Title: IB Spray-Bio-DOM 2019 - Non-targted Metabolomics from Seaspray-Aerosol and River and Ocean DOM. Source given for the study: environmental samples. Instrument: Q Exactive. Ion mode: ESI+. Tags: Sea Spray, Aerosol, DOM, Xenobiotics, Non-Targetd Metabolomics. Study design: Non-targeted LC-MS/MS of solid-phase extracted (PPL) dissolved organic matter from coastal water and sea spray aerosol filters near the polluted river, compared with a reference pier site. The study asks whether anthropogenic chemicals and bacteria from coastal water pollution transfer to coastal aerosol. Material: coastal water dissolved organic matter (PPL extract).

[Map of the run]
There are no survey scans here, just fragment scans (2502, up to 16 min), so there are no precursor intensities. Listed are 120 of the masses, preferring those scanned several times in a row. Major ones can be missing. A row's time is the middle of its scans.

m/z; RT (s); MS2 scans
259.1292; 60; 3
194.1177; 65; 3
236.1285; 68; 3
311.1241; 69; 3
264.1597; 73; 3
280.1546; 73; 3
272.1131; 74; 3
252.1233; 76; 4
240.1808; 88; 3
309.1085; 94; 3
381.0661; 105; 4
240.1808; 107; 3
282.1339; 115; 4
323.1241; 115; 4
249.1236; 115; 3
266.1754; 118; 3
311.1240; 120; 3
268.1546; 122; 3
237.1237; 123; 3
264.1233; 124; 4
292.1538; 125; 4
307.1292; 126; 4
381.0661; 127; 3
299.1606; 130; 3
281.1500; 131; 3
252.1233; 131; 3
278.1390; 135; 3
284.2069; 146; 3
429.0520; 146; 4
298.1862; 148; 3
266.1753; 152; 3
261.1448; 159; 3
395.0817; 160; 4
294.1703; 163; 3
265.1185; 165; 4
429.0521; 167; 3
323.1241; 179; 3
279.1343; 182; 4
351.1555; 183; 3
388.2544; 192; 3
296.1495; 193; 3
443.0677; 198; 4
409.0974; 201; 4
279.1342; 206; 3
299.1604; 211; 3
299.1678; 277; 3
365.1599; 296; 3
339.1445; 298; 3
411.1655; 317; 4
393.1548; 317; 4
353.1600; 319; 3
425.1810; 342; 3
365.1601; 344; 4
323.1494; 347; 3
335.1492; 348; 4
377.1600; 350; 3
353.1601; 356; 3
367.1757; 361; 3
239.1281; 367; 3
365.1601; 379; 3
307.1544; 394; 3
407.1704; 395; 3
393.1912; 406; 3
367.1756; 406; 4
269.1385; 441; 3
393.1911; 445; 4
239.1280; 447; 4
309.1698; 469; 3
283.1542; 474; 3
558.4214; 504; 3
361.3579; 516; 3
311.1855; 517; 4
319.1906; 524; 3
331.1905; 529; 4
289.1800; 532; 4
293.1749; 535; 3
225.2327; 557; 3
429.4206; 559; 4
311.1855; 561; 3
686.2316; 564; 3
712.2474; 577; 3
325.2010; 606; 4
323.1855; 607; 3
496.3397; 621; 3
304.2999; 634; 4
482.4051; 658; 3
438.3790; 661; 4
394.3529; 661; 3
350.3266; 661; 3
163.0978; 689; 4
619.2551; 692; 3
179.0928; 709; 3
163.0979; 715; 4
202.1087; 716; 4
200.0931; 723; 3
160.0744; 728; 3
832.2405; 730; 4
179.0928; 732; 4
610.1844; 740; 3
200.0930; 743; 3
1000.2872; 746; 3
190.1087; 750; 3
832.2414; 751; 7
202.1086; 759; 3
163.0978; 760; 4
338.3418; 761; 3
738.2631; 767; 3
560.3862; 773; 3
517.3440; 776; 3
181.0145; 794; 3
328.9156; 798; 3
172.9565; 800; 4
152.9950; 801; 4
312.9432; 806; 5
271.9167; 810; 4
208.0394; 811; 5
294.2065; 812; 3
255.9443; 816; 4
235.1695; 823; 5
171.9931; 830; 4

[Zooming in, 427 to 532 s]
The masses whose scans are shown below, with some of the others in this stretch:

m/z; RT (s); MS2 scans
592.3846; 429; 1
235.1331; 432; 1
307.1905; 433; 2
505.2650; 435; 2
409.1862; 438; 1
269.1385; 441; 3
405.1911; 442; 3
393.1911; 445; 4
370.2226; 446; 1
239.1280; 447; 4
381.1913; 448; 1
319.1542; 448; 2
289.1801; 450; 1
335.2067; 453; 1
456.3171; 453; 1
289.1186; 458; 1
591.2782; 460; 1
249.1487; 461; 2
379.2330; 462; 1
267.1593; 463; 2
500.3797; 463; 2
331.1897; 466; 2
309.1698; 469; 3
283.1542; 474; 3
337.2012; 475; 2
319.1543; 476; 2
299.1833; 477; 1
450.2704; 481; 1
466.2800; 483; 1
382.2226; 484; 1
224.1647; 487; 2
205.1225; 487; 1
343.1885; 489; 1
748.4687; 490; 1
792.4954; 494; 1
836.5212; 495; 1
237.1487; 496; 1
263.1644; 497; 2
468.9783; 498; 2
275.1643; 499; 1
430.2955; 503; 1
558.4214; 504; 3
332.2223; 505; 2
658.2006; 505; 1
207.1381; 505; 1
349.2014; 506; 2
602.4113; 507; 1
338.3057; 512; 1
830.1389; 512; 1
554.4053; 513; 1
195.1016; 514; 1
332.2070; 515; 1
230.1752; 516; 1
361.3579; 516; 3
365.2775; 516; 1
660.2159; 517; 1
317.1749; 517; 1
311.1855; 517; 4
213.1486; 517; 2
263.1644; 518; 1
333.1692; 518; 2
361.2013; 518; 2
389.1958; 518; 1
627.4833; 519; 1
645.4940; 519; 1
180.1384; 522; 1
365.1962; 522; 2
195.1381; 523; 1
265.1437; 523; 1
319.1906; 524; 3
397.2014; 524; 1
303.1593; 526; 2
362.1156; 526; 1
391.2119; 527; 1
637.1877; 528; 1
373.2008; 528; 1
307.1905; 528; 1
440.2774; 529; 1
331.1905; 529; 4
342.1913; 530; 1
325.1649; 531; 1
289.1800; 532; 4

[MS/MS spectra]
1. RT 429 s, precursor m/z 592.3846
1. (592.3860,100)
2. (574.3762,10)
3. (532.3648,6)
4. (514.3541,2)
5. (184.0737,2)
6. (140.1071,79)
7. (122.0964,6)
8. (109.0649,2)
Ion formula probably C33H54NO8+. A better scan would help confirm this. (p = 0.89).
Peak assignments:
m/z 592.3860 precursor
m/z 532.3648 C31H50NO6+
m/z 140.1071 C8H14NO+
m/z 122.0964 C8H12N+

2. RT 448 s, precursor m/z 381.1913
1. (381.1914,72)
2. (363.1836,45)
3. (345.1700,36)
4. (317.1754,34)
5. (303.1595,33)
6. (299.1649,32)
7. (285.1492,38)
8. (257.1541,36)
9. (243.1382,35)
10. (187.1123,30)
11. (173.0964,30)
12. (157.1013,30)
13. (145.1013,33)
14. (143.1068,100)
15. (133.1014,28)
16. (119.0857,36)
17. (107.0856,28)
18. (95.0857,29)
Ion C20H29O7+, likely [M+H]+ of C20H28O7; structure open. (p = 0.85).
Peak assignments:
m/z 381.1914 precursor
m/z 345.1700 C20H25O5+
m/z 317.1754 C19H25O4+
m/z 303.1595 C18H23O4+
m/z 299.1649 C19H23O3+
m/z 285.1492 C18H21O3+
m/z 257.1541 C17H21O2+
m/z 243.1382 C16H19O2+
m/z 187.1123 C13H15O+
m/z 173.0964 C12H13O+
m/z 157.1013 C12H13+
m/z 145.1013 C11H13+
m/z 143.1068 C8H15O2+
m/z 133.1014 C10H13+
m/z 119.0857 C9H11+
m/z 107.0856 C8H11+
m/z 95.0857 C7H11+

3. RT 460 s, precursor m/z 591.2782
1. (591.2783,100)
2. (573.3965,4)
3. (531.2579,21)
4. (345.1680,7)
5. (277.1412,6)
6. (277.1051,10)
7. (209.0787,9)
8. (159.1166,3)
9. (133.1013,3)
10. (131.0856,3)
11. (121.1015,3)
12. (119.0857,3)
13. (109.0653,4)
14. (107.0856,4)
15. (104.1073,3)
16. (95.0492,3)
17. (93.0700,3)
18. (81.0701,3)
Ion formula probably C29H44NaO11+. (p = 0.78).
Peak assignments:
m/z 591.2783 precursor
m/z 531.2579 C27H40NaO9+
m/z 345.1680 C18H26NaO5+
m/z 277.1412 C14H22NaO4+
m/z 277.1051 C13H18NaO5+
m/z 209.0787 C9H14NaO4+
m/z 159.1166 C12H15+
m/z 133.1013 C10H13+
m/z 131.0856 C10H11+
m/z 121.1015 C9H13+
m/z 119.0857 C9H11+
m/z 109.0653 C7H9O+
m/z 107.0856 C8H11+
m/z 95.0492 C6H7O+
m/z 93.0700 C7H9+
m/z 81.0701 C6H9+

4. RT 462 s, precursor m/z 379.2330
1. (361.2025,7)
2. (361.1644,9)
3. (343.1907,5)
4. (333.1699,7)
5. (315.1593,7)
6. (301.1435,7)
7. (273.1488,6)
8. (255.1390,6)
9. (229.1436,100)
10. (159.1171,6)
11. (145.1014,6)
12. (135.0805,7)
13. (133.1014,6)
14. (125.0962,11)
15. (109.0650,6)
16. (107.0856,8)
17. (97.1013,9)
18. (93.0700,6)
Tentatively O=C(O)CCCCCCCCC(=O)OCCOCCOCCOCCO or a related isomer (C18H34O8, [M+H]+). (p = 0.52).
Chance of each structure for C18H34O8 [M+H]+:
O=C(O)CCCCCCCCC(=O)OCCOCCOCCOCCO (0.29)
not listed (0.71)
Peak assignments:
m/z 229.1436 C12H21O4+
m/z 159.1171 C12H15+
m/z 145.1014 C11H13+
m/z 135.0805 C9H11O+
m/z 133.1014 C10H13+
m/z 125.0962 C8H13O+
m/z 109.0650 C7H9O+
m/z 107.0856 C8H11+
m/z 97.1013 C7H13+
m/z 93.0700 C7H9+

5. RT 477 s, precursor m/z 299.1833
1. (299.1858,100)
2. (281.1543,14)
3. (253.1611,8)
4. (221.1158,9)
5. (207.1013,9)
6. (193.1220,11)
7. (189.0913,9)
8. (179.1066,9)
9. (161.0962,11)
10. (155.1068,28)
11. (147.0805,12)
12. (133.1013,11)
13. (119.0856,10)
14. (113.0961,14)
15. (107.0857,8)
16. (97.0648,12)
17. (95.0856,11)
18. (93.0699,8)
Small ions: 133.1013 C10H13+, 119.0856 C9H11+, 113.0961 C7H13O+, 107.0857 C8H11+, 97.0648 C6H9O+, 95.0856 C7H11+, 93.0699 C7H9+.

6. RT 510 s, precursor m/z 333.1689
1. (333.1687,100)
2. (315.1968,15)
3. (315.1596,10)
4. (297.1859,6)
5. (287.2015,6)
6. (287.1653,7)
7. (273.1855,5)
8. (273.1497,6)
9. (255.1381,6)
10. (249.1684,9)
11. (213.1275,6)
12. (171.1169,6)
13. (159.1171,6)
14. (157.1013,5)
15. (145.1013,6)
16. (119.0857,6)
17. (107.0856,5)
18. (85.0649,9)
Ion formula C19H25O5+; adduct and structure open. (p = 1.00).
Peak assignments:
m/z 333.1687 precursor
m/z 315.1596 C19H23O4+
m/z 287.1653 C18H23O3+
m/z 273.1497 C17H21O3+
m/z 255.1381 C17H19O2+
m/z 213.1275 C15H17O+
m/z 171.1169 C13H15+
m/z 159.1171 C12H15+
m/z 157.1013 C12H13+
m/z 145.1013 C11H13+
m/z 119.0857 C9H11+
m/z 107.0856 C8H11+
m/z 85.0649 C5H9O+

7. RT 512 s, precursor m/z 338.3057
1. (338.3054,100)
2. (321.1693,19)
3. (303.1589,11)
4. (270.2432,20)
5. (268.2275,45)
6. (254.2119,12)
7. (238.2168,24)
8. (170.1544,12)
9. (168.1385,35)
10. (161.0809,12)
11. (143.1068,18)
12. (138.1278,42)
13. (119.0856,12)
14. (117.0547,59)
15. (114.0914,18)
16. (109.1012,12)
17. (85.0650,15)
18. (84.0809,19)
Ion formula C21H40NO2+; adduct and structure open. (p = 0.98).
Peak assignments:
m/z 338.3054 precursor
m/z 270.2432 C16H32NO2+
m/z 268.2275 C16H30NO2+
m/z 254.2119 C15H28NO2+
m/z 238.2168 C15H28NO+
m/z 170.1544 C10H20NO+
m/z 168.1385 C10H18NO+
m/z 143.1068 C8H15O2+
m/z 138.1278 C9H16N+
m/z 119.0856 C9H11+
m/z 114.0914 C6H12NO+
m/z 109.1012 C8H13+
m/z 85.0650 C5H9O+
m/z 84.0809 C5H10N+

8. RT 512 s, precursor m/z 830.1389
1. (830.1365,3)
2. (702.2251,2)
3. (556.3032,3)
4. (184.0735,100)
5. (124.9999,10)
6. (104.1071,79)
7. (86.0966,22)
Small ions: 104.1071 C5H14NO+, 86.0966 C5H12N+.

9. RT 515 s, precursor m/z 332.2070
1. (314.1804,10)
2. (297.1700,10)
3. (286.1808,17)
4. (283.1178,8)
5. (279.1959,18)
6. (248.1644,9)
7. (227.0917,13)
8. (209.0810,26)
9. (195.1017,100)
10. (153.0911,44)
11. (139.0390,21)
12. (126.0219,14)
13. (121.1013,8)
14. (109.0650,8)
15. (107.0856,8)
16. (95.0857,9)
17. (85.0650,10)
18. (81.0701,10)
Ion formula C16H30NO6+; adduct and structure open. A better scan would help confirm this. Some main peaks are unassigned, so the spectrum may be mixed.

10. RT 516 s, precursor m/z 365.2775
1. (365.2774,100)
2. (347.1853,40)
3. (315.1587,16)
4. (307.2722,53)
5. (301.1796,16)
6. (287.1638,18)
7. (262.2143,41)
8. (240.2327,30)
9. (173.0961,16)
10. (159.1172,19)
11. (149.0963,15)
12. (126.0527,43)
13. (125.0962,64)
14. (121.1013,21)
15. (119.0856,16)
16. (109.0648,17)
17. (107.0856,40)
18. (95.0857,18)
Tentatively Lauramidopropyl betaine, CCCCCCCCCCCC(=O)NCCC[N+](C)(C)CC(=O)[O-] or a related isomer (C19H38N2O3, [M+Na]+). (p = 0.66).
Peak assignments:
m/z 365.2774 precursor
m/z 307.2722 C17H36N2NaO+
m/z 262.2143 C15H29NNaO+
m/z 240.2327 C15H30NO+
m/z 173.0961 C12H13O+
m/z 159.1172 C12H15+
m/z 149.0963 C10H13O+
m/z 126.0527 C4H9NNaO2+
m/z 125.0962 C8H13O+
m/z 121.1013 C9H13+
m/z 119.0856 C9H11+
m/z 109.0648 C7H9O+
m/z 107.0856 C8H11+
m/z 95.0857 C7H11+

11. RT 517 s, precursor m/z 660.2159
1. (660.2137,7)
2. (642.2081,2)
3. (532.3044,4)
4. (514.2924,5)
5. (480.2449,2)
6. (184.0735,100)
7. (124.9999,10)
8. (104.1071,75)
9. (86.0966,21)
Small ions: 104.1071 C5H14NO+, 86.0966 C5H12N+.

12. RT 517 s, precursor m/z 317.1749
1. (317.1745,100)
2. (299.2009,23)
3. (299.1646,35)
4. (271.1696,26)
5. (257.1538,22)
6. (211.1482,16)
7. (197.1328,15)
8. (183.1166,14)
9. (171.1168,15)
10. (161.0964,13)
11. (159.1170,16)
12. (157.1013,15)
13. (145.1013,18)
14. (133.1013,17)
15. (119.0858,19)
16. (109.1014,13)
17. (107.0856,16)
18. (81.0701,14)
Ion C19H25O4+, likely [M+H]+ of C19H24O4; structure open. (p = 0.74).
Peak assignments:
m/z 317.1745 precursor
m/z 299.1646 C19H23O3+
m/z 271.1696 C18H23O2+
m/z 257.1538 C17H21O2+
m/z 211.1482 C16H19+
m/z 197.1328 C15H17+
m/z 183.1166 C14H15+
m/z 171.1168 C13H15+
m/z 161.0964 C11H13O+
m/z 159.1170 C12H15+
m/z 157.1013 C12H13+
m/z 145.1013 C11H13+
m/z 133.1013 C10H13+
m/z 119.0858 C9H11+
m/z 109.1014 C8H13+
m/z 107.0856 C8H11+
m/z 81.0701 C6H9+

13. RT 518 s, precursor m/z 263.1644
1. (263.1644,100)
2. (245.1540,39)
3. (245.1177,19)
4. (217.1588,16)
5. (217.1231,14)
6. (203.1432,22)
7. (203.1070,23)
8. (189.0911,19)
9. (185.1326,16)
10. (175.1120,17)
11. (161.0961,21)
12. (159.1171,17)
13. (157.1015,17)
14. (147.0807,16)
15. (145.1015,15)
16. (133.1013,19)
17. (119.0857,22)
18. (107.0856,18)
Level 3: related to the [M+H]+ ion of Damsin, C=C1C(=O)OC2C1CCC(C)C1CCC(=O)C12C, with +CH2 (+14.0157 Da). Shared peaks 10, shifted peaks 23. That gives C16H22O3 ([M+H]+). Treat the relationship as a lead only.
Peak assignments:
m/z 263.1644 precursor
m/z 245.1540 C16H21O2+
m/z 217.1588 C15H21O+
m/z 203.1432 C14H19O+
m/z 203.1070 C13H15O2+
m/z 189.0911 C12H13O2+
m/z 185.1326 C14H17+
m/z 175.1120 C12H15O+
m/z 161.0961 C11H13O+
m/z 159.1171 C12H15+
m/z 157.1015 C12H13+
m/z 147.0807 C10H11O+
m/z 145.1015 C11H13+
m/z 133.1013 C10H13+
m/z 119.0857 C9H11+
m/z 107.0856 C8H11+

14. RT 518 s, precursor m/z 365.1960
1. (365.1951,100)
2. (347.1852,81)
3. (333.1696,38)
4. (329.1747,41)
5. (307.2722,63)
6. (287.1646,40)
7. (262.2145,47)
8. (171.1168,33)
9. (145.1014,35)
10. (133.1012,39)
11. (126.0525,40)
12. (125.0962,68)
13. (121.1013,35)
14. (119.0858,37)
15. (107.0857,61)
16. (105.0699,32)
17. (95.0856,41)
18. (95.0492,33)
Ion C20H29O6+, likely [M+H]+ of C20H28O6; structure open. (p = 0.93).
Peak assignments:
m/z 365.1951 precursor
m/z 347.1852 C20H27O5+
m/z 333.1696 C19H25O5+
m/z 329.1747 C20H25O4+
m/z 287.1646 C18H23O3+
m/z 171.1168 C13H15+
m/z 145.1014 C11H13+
m/z 133.1012 C10H13+
m/z 125.0962 C8H13O+
m/z 121.1013 C9H13+
m/z 119.0858 C9H11+
m/z 107.0857 C8H11+
m/z 105.0699 C8H9+
m/z 95.0856 C7H11+
m/z 95.0492 C6H7O+

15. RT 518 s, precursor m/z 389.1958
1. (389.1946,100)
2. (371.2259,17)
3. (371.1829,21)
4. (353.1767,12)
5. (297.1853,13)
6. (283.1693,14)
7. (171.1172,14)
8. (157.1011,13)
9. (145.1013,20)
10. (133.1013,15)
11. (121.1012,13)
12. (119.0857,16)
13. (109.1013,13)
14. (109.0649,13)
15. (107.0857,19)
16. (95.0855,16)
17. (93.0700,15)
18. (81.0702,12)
Ion formula C22H29O6+; adduct and structure open. (p = 1.00).
Peak assignments:
m/z 389.1946 precursor
m/z 297.1853 C20H25O2+
m/z 283.1693 C19H23O2+
m/z 171.1172 C13H15+
m/z 157.1011 C12H13+
m/z 145.1013 C11H13+
m/z 133.1013 C10H13+
m/z 121.1012 C9H13+
m/z 119.0857 C9H11+
m/z 109.1013 C8H13+
m/z 109.0649 C7H9O+
m/z 107.0857 C8H11+
m/z 95.0855 C7H11+
m/z 93.0700 C7H9+
m/z 81.0702 C6H9+

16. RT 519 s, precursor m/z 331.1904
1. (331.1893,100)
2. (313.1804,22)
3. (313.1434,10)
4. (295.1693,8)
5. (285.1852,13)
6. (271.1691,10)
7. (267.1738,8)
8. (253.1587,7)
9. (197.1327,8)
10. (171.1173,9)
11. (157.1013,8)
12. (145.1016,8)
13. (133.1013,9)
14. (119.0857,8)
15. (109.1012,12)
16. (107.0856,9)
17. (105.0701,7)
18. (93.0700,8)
Ion formula C20H27O4+; adduct and structure open. (p = 1.00).
Peak assignments:
m/z 331.1893 precursor
m/z 313.1804 C20H25O3+
m/z 295.1693 C20H23O2+
m/z 285.1852 C19H25O2+
m/z 271.1691 C18H23O2+
m/z 267.1738 C19H23O+
m/z 253.1587 C18H21O+
m/z 197.1327 C15H17+
m/z 171.1173 C13H15+
m/z 157.1013 C12H13+
m/z 145.1016 C11H13+
m/z 133.1013 C10H13+
m/z 119.0857 C9H11+
m/z 109.1012 C8H13+
m/z 107.0856 C8H11+
m/z 105.0701 C8H9+
m/z 93.0700 C7H9+

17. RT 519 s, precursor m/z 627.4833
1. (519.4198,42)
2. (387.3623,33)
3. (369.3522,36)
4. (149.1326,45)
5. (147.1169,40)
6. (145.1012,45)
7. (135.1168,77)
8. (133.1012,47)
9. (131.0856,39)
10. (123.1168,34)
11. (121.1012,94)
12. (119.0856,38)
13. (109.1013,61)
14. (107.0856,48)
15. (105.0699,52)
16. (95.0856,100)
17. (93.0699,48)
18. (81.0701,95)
Ion C36H67O8+, likely [M+H]+ of C36H66O8; structure open. (p = 0.84).
Peak assignments:
m/z 387.3623 C27H47O+
m/z 149.1326 C11H17+
m/z 147.1169 C11H15+
m/z 145.1012 C11H13+
m/z 135.1168 C10H15+
m/z 133.1012 C10H13+
m/z 131.0856 C10H11+
m/z 123.1168 C9H15+
m/z 121.1012 C9H13+
m/z 119.0856 C9H11+
m/z 109.1013 C8H13+
m/z 107.0856 C8H11+
m/z 105.0699 C8H9+
m/z 95.0856 C7H11+
m/z 93.0699 C7H9+
m/z 81.0701 C6H9+

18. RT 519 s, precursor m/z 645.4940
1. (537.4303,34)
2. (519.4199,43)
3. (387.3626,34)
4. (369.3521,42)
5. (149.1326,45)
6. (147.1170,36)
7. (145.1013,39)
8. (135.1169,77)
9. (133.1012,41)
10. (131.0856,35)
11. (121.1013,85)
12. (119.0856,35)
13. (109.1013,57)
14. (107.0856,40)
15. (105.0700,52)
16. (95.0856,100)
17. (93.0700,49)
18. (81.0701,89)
Ion formula probably C36H69O9+. This ion alone may not settle the call. (p = 0.78).
Peak assignments:
m/z 149.1326 C11H17+
m/z 147.1170 C11H15+
m/z 145.1013 C11H13+
m/z 135.1169 C10H15+
m/z 133.1012 C10H13+
m/z 131.0856 C10H11+
m/z 121.1013 C9H13+
m/z 119.0856 C9H11+
m/z 109.1013 C8H13+
m/z 107.0856 C8H11+
m/z 105.0700 C8H9+
m/z 95.0856 C7H11+
m/z 93.0700 C7H9+
m/z 81.0701 C6H9+

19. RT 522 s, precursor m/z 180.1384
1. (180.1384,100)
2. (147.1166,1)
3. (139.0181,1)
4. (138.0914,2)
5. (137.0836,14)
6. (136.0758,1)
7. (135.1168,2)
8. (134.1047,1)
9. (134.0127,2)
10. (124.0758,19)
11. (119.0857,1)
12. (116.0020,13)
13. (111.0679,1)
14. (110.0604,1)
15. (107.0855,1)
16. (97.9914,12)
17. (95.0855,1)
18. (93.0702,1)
Ion formula C11H18NO+; adduct and structure open. (p = 1.00).
Peak assignments:
m/z 180.1384 precursor
m/z 138.0914 C8H12NO+
m/z 137.0836 C8H11NO+•
m/z 136.0758 C8H10NO+
m/z 135.1168 C10H15+
m/z 124.0758 C7H10NO+
m/z 110.0604 C6H8NO+
m/z 107.0855 C8H11+
m/z 95.0855 C7H11+
m/z 93.0702 C7H9+

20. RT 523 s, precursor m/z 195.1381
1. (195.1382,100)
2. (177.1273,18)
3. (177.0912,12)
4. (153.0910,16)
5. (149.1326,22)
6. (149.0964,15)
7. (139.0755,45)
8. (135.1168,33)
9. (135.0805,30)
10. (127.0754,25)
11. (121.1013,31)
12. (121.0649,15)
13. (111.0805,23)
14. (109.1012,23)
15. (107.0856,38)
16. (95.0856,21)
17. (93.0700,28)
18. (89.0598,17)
Ion formula C12H19O2+; adduct and structure open. (p = 1.00).
Peak assignments:
m/z 195.1382 precursor
m/z 177.1273 C12H17O+
m/z 153.0910 C9H13O2+
m/z 149.1326 C11H17+
m/z 149.0964 C10H13O+
m/z 139.0755 C8H11O2+
m/z 135.1168 C10H15+
m/z 135.0805 C9H11O+
m/z 127.0754 C7H11O2+
m/z 121.1013 C9H13+
m/z 121.0649 C8H9O+
m/z 111.0805 C7H11O+
m/z 109.1012 C8H13+
m/z 107.0856 C8H11+
m/z 95.0856 C7H11+
m/z 93.0700 C7H9+

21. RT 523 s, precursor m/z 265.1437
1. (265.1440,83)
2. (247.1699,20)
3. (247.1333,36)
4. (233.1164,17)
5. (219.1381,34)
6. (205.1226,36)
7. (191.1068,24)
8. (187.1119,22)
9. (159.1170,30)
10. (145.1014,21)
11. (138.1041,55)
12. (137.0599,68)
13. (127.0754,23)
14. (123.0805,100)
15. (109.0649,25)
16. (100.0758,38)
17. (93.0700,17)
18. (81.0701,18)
Ion formula C15H21O4+; adduct and structure open. (p = 1.00).
Peak assignments:
m/z 265.1440 precursor
m/z 247.1333 C15H19O3+
m/z 219.1381 C14H19O2+
m/z 205.1226 C13H17O2+
m/z 191.1068 C12H15O2+
m/z 187.1119 C13H15O+
m/z 159.1170 C12H15+
m/z 145.1014 C11H13+
m/z 137.0599 C8H9O2+
m/z 127.0754 C7H11O2+
m/z 123.0805 C8H11O+
m/z 109.0649 C7H9O+
m/z 93.0700 C7H9+
m/z 81.0701 C6H9+

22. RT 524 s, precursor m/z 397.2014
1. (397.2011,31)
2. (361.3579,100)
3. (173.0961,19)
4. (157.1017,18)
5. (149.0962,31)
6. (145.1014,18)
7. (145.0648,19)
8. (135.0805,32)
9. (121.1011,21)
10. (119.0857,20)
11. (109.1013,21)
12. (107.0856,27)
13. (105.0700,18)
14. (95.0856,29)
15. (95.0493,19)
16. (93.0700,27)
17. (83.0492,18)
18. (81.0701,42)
Small ions: 157.1017 C12H13+, 149.0962 C10H13O+, 145.1014 C11H13+, 135.0805 C9H11O+, 121.1011 C9H13+, 119.0857 C9H11+, 109.1013 C8H13+, 107.0856 C8H11+, 105.0700 C8H9+, 95.0856 C7H11+, 95.0493 C6H7O+, 93.0700 C7H9+, 83.0492 C5H7O+, 81.0701 C6H9+.

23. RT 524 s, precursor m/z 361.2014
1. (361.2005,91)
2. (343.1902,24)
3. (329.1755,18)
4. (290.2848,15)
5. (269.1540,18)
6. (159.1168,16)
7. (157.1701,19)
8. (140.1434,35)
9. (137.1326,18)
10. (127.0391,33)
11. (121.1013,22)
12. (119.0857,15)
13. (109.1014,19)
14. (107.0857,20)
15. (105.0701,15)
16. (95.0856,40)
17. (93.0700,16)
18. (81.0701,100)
Neutral losses: H2O to 343.1902, CH4O to 329.1755. Small ions: 159.1168 C12H15+, 157.1701 C9H21N2+, 140.1434 C9H18N+, 137.1326 C10H17+, 127.0391 C6H7O3+, 121.1013 C9H13+, 119.0857 C9H11+, 109.1014 C8H13+, 107.0857 C8H11+, 105.0701 C8H9+, 95.0856 C7H11+, 93.0700 C7H9+, 81.0701 C6H9+.

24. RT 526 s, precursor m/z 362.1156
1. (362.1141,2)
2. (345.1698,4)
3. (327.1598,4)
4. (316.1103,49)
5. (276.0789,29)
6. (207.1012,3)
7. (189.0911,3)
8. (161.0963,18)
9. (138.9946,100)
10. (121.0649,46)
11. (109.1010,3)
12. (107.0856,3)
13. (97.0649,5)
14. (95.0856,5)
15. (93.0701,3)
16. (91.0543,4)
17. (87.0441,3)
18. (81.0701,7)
[M+H]+, C19H20ClNO4, CC(C)(Oc1ccc(CCNC(=O)c2ccc(Cl)cc2)cc1)C(=O)O, bezafibrate [level 2] Isomers are not excluded.
Peak assignments:
m/z 362.1141 precursor
m/z 316.1103 C18H19ClNO2+
m/z 276.0789 C15H15ClNO2+
m/z 207.1012 C12H15O3+
m/z 161.0963 C11H13O+
m/z 138.9946 C7H4ClO+
m/z 121.0649 C8H9O+
m/z 87.0441 C4H7O2+

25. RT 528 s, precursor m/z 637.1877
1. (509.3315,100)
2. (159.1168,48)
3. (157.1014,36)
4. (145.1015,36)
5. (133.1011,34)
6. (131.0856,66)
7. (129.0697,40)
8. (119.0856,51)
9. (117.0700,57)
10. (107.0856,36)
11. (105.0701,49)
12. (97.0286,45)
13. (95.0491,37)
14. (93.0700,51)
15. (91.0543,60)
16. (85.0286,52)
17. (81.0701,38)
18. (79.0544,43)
Small ions: 159.1168 C12H15+, 157.1014 C12H13+, 145.1015 C11H13+, 133.1011 C10H13+, 131.0856 C10H11+, 129.0697 C10H9+, 119.0856 C9H11+, 117.0700 C9H9+, 107.0856 C8H11+, 105.0701 C8H9+, 97.0286 C5H5O2+, 95.0491 C6H7O+, 93.0700 C7H9+, 91.0543 C7H7+, 85.0286 C4H5O2+, 81.0701 C6H9+, 79.0544 C6H7+.

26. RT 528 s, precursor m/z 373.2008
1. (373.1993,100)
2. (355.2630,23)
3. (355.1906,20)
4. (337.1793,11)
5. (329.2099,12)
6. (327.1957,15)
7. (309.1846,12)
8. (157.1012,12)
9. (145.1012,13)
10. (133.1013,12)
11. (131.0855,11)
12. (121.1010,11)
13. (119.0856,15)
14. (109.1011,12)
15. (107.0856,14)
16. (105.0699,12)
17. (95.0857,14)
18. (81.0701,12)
Ion formula C22H29O5+; adduct and structure open. (p = 1.00).
Peak assignments:
m/z 373.1993 precursor
m/z 355.1906 C22H27O4+
m/z 337.1793 C22H25O3+
m/z 327.1957 C21H27O3+
m/z 309.1846 C21H25O2+
m/z 157.1012 C12H13+
m/z 145.1012 C11H13+
m/z 133.1013 C10H13+
m/z 131.0855 C10H11+
m/z 121.1010 C9H13+
m/z 119.0856 C9H11+
m/z 109.1011 C8H13+
m/z 107.0856 C8H11+
m/z 105.0699 C8H9+
m/z 95.0857 C7H11+
m/z 81.0701 C6H9+

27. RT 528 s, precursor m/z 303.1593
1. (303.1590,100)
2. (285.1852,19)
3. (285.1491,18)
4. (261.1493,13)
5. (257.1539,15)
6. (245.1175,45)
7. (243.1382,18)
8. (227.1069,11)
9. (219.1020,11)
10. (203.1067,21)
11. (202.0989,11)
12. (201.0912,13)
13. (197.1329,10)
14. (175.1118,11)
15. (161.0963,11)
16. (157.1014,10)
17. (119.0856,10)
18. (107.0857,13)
Ion formula C18H23O4+; adduct and structure open. (p = 1.00).
Peak assignments:
m/z 303.1590 precursor
m/z 285.1491 C18H21O3+
m/z 261.1493 C16H21O3+
m/z 257.1539 C17H21O2+
m/z 245.1175 C15H17O3+
m/z 243.1382 C16H19O2+
m/z 227.1069 C15H15O2+
m/z 219.1020 C13H15O3+
m/z 203.1067 C13H15O2+
m/z 202.0989 C13H14O2+•
m/z 201.0912 C13H13O2+
m/z 197.1329 C15H17+
m/z 175.1118 C12H15O+
m/z 161.0963 C11H13O+
m/z 157.1014 C12H13+
m/z 119.0856 C9H11+
m/z 107.0857 C8H11+

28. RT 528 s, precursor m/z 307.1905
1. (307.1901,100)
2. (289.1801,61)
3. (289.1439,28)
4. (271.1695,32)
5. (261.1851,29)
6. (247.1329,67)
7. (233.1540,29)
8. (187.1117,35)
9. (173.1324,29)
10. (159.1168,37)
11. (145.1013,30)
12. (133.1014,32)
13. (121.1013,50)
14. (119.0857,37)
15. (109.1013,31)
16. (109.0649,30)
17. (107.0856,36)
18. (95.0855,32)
Ion formula C18H27O4+; adduct and structure open. (p = 1.00).
Peak assignments:
m/z 307.1901 precursor
m/z 289.1801 C18H25O3+
m/z 271.1695 C18H23O2+
m/z 261.1851 C17H25O2+
m/z 247.1329 C15H19O3+
m/z 233.1540 C15H21O2+
m/z 187.1117 C13H15O+
m/z 173.1324 C13H17+
m/z 159.1168 C12H15+
m/z 145.1013 C11H13+
m/z 133.1014 C10H13+
m/z 121.1013 C9H13+
m/z 119.0857 C9H11+
m/z 109.1013 C8H13+
m/z 109.0649 C7H9O+
m/z 107.0856 C8H11+
m/z 95.0855 C7H11+

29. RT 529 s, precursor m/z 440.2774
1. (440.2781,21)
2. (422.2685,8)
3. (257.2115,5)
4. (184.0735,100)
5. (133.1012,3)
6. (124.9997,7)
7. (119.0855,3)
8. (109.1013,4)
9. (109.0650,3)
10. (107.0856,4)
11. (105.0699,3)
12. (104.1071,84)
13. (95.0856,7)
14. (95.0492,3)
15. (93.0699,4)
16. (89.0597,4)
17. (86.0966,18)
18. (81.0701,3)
LPC 12:0, C20H42NO7P, [M+H]+; lysophosphatidylcholine by its class-specific fragments.
Peak assignments:
m/z 440.2781 precursor
m/z 257.2115 C15H29O3+
m/z 184.0735 C5H15NO4P+
m/z 124.9997 C2H6O4P+
m/z 109.1013 C8H13+
m/z 104.1071 C5H14NO+
m/z 95.0856 C7H11+
m/z 93.0699 C7H9+
m/z 86.0966 C5H12N+

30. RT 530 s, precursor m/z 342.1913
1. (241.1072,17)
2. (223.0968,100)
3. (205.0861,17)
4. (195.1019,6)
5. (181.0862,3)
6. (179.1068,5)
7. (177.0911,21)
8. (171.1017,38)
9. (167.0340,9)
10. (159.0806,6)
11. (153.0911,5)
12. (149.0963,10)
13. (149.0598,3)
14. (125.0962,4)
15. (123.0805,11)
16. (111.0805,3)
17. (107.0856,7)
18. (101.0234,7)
Ion C17H28NO6+, likely [M+NH4]+ of C17H24O6; structure open. (p = 0.90).
Peak assignments:
m/z 241.1072 C12H17O5+
m/z 223.0968 C12H15O4+
m/z 195.1019 C11H15O3+
m/z 179.1068 C11H15O2+
m/z 177.0911 C11H13O2+
m/z 171.1017 C9H15O3+
m/z 167.0340 C8H7O4+
m/z 159.0806 C11H11O+
m/z 153.0911 C9H13O2+
m/z 149.0963 C10H13O+
m/z 125.0962 C8H13O+
m/z 123.0805 C8H11O+
m/z 107.0856 C8H11+
m/z 101.0234 C4H5O3+

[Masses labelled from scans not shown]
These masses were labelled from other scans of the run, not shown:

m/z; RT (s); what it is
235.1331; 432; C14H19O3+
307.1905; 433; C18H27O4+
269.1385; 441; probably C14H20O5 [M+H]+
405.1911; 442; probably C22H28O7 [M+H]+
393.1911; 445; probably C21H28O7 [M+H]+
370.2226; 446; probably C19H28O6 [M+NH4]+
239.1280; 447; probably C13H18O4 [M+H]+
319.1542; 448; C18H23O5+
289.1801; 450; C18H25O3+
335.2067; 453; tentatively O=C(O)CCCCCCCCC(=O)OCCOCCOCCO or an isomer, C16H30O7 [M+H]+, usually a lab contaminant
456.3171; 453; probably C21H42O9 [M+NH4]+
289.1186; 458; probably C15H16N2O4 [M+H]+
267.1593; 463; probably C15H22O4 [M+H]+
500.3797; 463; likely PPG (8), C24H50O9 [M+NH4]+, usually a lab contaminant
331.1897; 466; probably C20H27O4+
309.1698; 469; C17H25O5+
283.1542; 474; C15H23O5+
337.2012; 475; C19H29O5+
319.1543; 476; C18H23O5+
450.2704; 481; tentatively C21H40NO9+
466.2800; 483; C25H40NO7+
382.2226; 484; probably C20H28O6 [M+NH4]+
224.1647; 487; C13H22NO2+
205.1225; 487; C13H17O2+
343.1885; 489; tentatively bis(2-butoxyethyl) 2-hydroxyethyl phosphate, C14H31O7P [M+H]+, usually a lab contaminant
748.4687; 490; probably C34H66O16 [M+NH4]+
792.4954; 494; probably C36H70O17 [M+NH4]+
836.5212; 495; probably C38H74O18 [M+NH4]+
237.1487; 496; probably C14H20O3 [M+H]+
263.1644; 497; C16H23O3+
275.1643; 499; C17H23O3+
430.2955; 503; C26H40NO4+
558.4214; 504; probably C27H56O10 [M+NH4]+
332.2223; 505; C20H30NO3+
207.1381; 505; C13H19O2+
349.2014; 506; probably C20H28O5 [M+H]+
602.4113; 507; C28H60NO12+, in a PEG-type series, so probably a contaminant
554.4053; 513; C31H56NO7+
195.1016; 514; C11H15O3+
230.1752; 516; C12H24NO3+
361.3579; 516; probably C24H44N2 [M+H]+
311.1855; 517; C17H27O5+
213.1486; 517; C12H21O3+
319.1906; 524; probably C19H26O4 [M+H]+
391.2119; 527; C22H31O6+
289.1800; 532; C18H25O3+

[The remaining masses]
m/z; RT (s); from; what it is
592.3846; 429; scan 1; tentatively C33H54NO8+
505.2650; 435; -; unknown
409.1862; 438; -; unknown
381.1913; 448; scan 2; probably C20H28O7 [M+H]+
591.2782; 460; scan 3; tentatively C29H44NaO11+
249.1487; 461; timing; probably [M+H-H2O]+ of the molecule that gives 267.1593 (C15H22O4)
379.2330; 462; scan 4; tentatively O=C(O)CCCCCCCCC(=O)OCCOCCOCCOCCO or an isomer, C18H34O8 [M+H]+, usually a lab contaminant
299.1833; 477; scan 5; unknown
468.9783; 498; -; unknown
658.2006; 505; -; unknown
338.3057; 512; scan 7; C21H40NO2+
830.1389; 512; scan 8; unknown
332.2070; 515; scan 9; probably C16H30NO6+ (the spectrum may be mixed)
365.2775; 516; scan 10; tentatively Lauramidopropyl betaine or an isomer, C19H38N2O3 [M+Na]+, usually a lab contaminant
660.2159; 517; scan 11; unknown
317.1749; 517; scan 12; probably C19H24O4 [M+H]+
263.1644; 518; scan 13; probably C16H22O3 [M+H]+
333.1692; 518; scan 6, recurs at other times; C19H25O5+ (perhaps background, or a peak's tail)
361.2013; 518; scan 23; unknown
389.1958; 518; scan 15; C22H29O6+
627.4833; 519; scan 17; probably C36H66O8 [M+H]+
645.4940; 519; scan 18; tentatively C36H69O9+
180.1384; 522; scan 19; C11H18NO+
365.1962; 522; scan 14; probably C20H28O6 [M+H]+
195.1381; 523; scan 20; C12H19O2+
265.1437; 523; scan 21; C15H21O4+
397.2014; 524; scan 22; unknown
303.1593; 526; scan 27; C18H23O4+
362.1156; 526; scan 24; putatively bezafibrate, C19H20ClNO4 [M+H]+
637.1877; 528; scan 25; unknown
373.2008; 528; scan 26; C22H29O5+
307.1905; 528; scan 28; C18H27O4+
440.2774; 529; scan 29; LPC 12:0, C20H42NO7P [M+H]+
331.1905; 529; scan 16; C20H27O4+
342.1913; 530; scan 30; probably C17H24O6 [M+NH4]+
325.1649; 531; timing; probably [M+H]+ of the molecule that gives 342.1913 (C17H24O6)

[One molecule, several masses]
- At 463 s, 2 masses probably come from one molecule, C15H22O4: 267.1593 [M+H]+ and 249.1487 [M+H-H2O]+.
- At 530 s, 2 masses probably come from one molecule, C17H24O6: 342.1913 [M+NH4]+ and 325.1649 [M+H]+.